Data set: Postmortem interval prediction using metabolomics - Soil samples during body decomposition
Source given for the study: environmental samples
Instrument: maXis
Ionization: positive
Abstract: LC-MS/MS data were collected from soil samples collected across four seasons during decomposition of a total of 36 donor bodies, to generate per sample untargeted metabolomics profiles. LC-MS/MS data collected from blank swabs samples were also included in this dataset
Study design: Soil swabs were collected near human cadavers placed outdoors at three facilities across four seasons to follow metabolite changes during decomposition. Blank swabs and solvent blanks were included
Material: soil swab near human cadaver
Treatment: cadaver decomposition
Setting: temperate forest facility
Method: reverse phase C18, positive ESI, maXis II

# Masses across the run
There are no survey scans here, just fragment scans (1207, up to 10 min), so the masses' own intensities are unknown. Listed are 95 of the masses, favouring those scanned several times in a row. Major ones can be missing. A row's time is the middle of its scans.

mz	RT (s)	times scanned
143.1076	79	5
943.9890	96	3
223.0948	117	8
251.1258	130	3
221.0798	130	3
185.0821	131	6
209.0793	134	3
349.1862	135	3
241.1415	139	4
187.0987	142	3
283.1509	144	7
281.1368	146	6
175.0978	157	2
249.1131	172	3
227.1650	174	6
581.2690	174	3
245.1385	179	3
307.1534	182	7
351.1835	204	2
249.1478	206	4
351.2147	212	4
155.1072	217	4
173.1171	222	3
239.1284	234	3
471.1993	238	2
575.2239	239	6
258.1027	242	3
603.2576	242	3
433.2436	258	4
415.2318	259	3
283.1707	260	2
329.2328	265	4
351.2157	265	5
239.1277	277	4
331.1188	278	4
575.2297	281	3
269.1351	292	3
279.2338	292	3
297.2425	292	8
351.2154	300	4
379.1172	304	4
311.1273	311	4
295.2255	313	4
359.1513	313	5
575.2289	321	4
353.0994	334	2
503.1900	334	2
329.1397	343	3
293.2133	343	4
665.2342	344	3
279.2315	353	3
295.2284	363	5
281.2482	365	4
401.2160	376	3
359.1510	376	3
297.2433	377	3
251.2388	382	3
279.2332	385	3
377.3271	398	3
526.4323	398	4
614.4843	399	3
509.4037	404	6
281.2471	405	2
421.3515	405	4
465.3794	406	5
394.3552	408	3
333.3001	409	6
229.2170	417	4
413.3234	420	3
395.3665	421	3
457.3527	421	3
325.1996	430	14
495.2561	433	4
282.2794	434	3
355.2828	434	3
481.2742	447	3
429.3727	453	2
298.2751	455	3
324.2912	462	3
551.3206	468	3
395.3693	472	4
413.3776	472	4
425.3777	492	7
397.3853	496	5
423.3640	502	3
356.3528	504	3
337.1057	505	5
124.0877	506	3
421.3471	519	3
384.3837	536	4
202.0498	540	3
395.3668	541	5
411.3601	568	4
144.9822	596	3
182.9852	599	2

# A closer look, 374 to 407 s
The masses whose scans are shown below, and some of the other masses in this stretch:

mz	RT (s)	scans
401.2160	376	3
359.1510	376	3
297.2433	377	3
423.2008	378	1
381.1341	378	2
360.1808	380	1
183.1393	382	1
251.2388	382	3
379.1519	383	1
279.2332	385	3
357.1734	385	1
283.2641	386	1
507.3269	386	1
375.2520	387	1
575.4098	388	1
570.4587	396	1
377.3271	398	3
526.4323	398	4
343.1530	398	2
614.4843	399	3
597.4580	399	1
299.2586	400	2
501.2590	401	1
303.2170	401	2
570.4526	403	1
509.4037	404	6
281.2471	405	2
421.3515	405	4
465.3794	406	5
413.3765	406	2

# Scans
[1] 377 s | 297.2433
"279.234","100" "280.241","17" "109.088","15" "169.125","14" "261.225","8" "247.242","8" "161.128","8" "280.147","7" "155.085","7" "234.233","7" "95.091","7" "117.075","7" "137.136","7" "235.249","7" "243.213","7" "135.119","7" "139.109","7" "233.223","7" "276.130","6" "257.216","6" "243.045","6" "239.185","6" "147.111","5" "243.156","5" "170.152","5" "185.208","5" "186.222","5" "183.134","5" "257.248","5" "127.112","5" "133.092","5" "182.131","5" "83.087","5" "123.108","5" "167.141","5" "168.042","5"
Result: Tentative composition C18H33O3+.
Peak assignments: 279.234 = C18H31O2+ loss of H2O; 243.213 = C18H27+ loss of 3 H2O; 167.141 = C11H19O+ loss of C7H14O2; 127.112 = C8H15O+ loss of C10H18O2; 83.087 = C6H11+

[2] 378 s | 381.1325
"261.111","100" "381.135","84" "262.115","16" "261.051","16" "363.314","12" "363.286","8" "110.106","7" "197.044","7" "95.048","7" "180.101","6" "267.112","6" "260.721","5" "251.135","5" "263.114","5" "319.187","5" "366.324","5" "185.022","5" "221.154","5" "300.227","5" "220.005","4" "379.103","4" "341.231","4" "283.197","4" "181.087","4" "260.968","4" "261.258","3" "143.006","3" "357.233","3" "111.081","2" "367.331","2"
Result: Tentative composition C20H22NaO6+. A better scan would help confirm this.
Peak assignments: 381.135 = C20H22NaO6+ precursor; 261.051 = C15H10NaO3+ loss of C5H12O3

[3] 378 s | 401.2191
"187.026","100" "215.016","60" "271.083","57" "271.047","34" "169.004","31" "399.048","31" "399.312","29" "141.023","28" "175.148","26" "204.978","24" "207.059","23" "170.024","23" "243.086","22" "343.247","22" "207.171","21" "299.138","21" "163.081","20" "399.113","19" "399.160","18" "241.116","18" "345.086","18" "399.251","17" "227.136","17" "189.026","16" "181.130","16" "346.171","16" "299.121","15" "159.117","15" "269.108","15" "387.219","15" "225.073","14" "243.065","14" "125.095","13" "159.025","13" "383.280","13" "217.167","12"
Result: Ion formula C20H33O8+; adduct and structure open. A better scan would help confirm this. Some main peaks are unassigned, so the spectrum may be mixed.

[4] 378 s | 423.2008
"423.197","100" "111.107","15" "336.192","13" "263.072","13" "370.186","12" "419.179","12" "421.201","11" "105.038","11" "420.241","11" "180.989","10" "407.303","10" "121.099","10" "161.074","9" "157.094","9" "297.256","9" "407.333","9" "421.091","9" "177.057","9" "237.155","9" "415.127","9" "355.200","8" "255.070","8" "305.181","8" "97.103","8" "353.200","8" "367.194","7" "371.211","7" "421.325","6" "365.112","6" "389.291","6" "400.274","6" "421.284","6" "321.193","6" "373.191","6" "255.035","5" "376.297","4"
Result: Tentative composition C20H32NaO8+. Another ion of the same compound would help confirm this.

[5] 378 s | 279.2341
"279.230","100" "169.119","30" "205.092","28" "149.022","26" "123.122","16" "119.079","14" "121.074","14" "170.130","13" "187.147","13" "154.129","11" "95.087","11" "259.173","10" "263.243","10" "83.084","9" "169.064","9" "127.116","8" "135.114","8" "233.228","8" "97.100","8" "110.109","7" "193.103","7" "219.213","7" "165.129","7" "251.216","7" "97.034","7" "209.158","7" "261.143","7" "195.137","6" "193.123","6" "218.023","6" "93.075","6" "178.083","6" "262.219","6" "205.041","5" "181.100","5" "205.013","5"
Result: Tentative composition C18H31O2+. A better scan would help confirm this.

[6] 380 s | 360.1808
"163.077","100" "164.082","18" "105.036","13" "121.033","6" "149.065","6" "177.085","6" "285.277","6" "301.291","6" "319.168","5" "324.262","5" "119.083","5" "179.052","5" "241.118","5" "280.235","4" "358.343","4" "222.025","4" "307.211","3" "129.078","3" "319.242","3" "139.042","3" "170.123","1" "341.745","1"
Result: Ion C20H26NO5+, likely [M+NH4]+ of C20H22O5; structure open. Class: Benzene and substituted derivatives. A better scan would help confirm this.
Chance of each structure for C20H22O5 [M+NH4]+: Di(propylene glycol) dibenzoate, CC(COCC(C)OC(=O)c1ccccc1)OC(=O)c1ccccc1, p=27%; 2-(2-benzoyloxypropoxy)propyl benzoate, CC(COC(=O)c1ccccc1)OCC(C)OC(=O)c1ccccc1, p=11%; 3-(3-benzoyloxypropoxy)propyl benzoate, O=C(OCCCOCCCOC(=O)c1ccccc1)c1ccccc1, p=7%; 2-(1-benzoyloxypropan-2-yloxy)propyl benzoate, CC(COC(=O)c1ccccc1)OC(C)COC(=O)c1ccccc1, p=6%; something else, p=49%
Peak assignments: 163.077 = C10H11O2+ loss of C10H15NO3

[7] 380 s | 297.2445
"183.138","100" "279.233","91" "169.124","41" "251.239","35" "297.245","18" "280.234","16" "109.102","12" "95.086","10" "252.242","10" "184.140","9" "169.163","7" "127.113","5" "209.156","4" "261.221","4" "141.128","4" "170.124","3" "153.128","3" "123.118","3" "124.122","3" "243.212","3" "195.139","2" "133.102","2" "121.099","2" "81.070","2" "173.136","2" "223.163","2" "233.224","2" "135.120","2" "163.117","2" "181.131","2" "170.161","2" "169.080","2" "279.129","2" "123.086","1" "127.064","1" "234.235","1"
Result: Ion C18H33O3+, likely [M+H]+ of C18H32O3; structure open.
Peak assignments: 297.245 = C18H33O3+ precursor; 279.233 = C18H31O2+ loss of H2O; 261.221 = C18H29O+ loss of 2 H2O; 251.239 = C17H31O+ loss of CH2O2; 209.156 = C13H21O2+ loss of C5H12O; 183.138 = C11H19O2+ loss of C7H14O; 169.124 = C10H17O2+ loss of C8H16O; 127.113 = C8H15O+ loss of C10H18O2; 109.102 = C8H13+ loss of C10H20O3; 95.086 = C7H11+

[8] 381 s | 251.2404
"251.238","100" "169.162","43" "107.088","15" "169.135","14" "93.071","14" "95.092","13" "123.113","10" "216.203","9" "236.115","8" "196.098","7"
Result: Neutral losses: H2O + NH3 to 216.203. By mass alone: 93.071 C7H9+.

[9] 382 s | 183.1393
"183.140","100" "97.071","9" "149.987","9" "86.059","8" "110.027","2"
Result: Tentative composition C11H19O2+. A better scan would help confirm this.

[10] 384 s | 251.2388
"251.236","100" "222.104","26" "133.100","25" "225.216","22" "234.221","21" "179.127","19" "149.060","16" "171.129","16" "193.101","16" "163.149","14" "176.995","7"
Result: Tentative composition C17H31O+. A better scan would help confirm this.

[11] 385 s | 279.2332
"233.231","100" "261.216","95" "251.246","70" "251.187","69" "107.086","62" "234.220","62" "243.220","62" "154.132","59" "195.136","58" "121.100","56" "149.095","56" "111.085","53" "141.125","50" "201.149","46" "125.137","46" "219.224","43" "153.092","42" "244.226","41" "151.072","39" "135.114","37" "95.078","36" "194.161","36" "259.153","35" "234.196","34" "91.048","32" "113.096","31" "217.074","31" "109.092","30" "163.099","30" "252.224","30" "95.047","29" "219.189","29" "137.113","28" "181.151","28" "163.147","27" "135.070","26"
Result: Neutral losses: HCN to 252.224. By mass alone: 107.086 C8H11+.

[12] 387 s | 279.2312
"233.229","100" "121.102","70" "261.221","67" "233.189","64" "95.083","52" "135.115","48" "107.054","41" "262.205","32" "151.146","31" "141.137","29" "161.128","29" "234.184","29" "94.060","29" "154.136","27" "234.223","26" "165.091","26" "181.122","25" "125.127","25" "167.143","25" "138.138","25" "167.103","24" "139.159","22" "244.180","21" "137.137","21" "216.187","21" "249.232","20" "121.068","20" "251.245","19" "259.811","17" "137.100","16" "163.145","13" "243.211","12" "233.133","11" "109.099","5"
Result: Neutral losses: NH3 to 262.205, H2O to 261.221, 2 H2O to 243.211, C2H6O to 233.189. By mass alone: 121.102 C9H13+.

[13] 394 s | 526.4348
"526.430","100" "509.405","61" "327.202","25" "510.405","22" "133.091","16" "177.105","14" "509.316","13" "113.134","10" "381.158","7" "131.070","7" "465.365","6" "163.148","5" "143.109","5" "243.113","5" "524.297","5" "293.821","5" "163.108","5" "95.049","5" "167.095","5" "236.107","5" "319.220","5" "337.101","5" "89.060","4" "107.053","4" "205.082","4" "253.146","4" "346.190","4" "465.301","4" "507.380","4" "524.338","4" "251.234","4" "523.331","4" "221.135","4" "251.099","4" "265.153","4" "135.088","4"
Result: Tentative composition C27H60NO8+. A better scan would help confirm this.
Peak assignments: 526.430 = C27H60NO8+ precursor; 510.405 = C26H56NO8+ loss of CH4; 509.405 = C27H57O8+ loss of NH3; 327.202 = C14H31O8+ loss of C13H29N; 251.234 = C17H31O+; 163.148 = C12H19+; 131.070 = C6H11O3+; 113.134 = C8H17+; 95.049 = C6H7O+

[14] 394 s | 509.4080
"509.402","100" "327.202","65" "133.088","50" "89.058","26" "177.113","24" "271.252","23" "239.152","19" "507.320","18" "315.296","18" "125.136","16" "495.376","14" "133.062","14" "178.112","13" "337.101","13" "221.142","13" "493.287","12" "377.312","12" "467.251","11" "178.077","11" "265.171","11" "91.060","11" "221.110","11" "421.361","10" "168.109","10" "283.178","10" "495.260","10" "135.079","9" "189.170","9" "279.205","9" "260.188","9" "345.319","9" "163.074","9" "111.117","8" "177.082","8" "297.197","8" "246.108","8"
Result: Tentative composition C27H57O8+. A better scan would help confirm this.

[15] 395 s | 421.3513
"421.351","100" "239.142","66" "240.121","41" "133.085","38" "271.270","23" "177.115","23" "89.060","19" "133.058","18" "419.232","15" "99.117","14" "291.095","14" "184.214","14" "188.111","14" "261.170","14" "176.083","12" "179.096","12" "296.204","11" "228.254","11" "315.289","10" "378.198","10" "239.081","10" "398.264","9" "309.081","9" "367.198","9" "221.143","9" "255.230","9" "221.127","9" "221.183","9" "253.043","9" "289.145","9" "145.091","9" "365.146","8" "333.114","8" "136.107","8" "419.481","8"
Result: Ion formula C23H49O6+; adduct and structure open. A better scan would help confirm this. Some main peaks are unassigned, so the spectrum may be mixed.

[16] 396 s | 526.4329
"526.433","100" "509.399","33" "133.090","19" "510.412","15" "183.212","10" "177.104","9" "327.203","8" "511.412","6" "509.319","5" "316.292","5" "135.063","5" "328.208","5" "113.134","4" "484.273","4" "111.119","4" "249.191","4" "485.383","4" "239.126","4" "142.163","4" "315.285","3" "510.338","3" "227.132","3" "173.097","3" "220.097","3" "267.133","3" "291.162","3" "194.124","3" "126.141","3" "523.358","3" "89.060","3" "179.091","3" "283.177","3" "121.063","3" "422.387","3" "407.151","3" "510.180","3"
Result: Tentative composition C27H60NO8+. Class: Organooxygen compounds. A better scan would help confirm this.
Peak assignments: 526.433 = C27H60NO8+ precursor; 509.399 = C27H57O8+ loss of NH3; 327.203 = C14H31O8+ loss of C13H29N; 239.126 = C13H19O4+; 183.212 = C13H27+; 179.091 = C7H15O5+; 173.097 = C12H13O+; 121.063 = C8H9O+; 113.134 = C8H17+

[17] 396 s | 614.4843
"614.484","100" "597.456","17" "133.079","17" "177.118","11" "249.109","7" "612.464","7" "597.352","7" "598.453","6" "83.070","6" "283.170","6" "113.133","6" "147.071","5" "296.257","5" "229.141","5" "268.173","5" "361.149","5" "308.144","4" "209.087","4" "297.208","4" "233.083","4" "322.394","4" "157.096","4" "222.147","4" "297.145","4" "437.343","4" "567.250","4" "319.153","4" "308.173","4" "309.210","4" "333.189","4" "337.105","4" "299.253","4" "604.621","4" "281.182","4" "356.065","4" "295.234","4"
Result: Tentative composition C31H68NO10+. A better scan would help confirm this.

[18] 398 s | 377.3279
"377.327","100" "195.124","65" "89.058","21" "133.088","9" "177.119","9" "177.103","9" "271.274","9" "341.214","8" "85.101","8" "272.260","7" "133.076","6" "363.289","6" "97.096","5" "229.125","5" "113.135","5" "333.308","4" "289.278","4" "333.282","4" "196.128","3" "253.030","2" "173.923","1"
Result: Ion C21H45O5+, likely [M+H]+ of C21H44O5; structure open. A better scan would help confirm this.
Chance of each structure for C21H44O5 [M+H]+: 2-[2-[2-(2-tridecoxyethoxy)ethoxy]ethoxy]ethanol, CCCCCCCCCCCCCOCCOCCOCCOCCO, p=31%; 1-[2-[2-[2-(2-pentoxyethoxy)ethoxy]ethoxy]ethoxy]octane, CCCCCCCCOCCOCCOCCOCCOCCCCC, p=5%; 2-[2-[2-(2-tridecan-7-yloxyethoxy)ethoxy]ethoxy]ethanol, CCCCCCC(CCCCCC)OCCOCCOCCOCCO, p=5%; 2-[2-[2-(2-tridecan-6-yloxyethoxy)ethoxy]ethoxy]ethanol, CCCCCCCC(CCCCC)OCCOCCOCCOCCO, p=4%; 1-[2-[2-[2-(2-hexoxyethoxy)ethoxy]ethoxy]ethoxy]heptane, CCCCCCCOCCOCCOCCOCCOCCCCCC, p=3%; something else, p=52%
Peak assignments: 377.327 = C21H45O5+ precursor; 195.124 = C8H19O5+ loss of C13H26; 85.101 = C6H13+

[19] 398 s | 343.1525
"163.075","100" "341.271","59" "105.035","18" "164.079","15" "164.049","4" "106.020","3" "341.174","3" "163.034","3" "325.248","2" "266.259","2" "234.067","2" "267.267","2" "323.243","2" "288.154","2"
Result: [M+H]+ of C20H22O5, probably Di(propylene glycol) dibenzoate, CC(COCC(C)OC(=O)c1ccccc1)OC(=O)c1ccccc1. A better scan would help confirm this.
Chance of each structure for C20H22O5 [M+H]+: Di(propylene glycol) dibenzoate, CC(COCC(C)OC(=O)c1ccccc1)OC(=O)c1ccccc1, p=78%; something else, p=22%
Peak assignments: 163.075 = C10H11O2+ (*CC(C)OC(=O)c1ccccc1); 105.035 = C7H5O+ benzoyl

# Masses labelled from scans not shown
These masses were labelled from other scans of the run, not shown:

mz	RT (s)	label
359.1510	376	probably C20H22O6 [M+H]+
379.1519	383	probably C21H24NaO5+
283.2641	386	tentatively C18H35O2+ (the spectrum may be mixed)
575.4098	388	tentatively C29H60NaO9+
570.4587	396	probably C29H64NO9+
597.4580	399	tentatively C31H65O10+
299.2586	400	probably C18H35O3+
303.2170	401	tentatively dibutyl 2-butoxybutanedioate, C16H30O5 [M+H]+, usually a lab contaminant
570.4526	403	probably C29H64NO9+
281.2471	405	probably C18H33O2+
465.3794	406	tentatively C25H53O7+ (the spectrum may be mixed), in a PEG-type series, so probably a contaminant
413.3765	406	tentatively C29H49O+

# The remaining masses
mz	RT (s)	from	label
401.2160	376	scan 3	probably C20H33O8+ (the spectrum may be mixed)
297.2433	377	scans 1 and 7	probably C18H32O3 [M+H]+
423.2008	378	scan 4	tentatively C20H32NaO8+
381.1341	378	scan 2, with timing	probably [M+Na]+ of the molecule that gives 359.1510 (C20H22O6)
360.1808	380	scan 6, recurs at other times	probably C20H22O5 [M+NH4]+ (perhaps background, or a peak's tail)
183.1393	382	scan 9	tentatively C11H19O2+
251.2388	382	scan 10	tentatively C17H31O+
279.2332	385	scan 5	tentatively C18H31O2+
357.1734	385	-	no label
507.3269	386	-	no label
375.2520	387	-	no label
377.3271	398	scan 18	probably C21H44O5 [M+H]+, in a PEG-type series, so probably a contaminant
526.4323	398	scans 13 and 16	tentatively C27H60NO8+
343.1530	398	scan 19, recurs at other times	likely Di(propylene glycol) dibenzoate, C20H22O5 [M+H]+, usually a lab contaminant (perhaps background, or a peak's tail)
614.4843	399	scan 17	tentatively C31H68NO10+
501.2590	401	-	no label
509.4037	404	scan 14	tentatively C27H57O8+, in a PEG-type series, so probably a contaminant
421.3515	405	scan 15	probably C23H49O6+ (the spectrum may be mixed), in a PEG-type series, so probably a contaminant

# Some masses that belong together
- At 376 s, 2 masses probably come from one molecule, C20H22O6: 359.1510 [M+H]+ and 381.1341 [M+Na]+.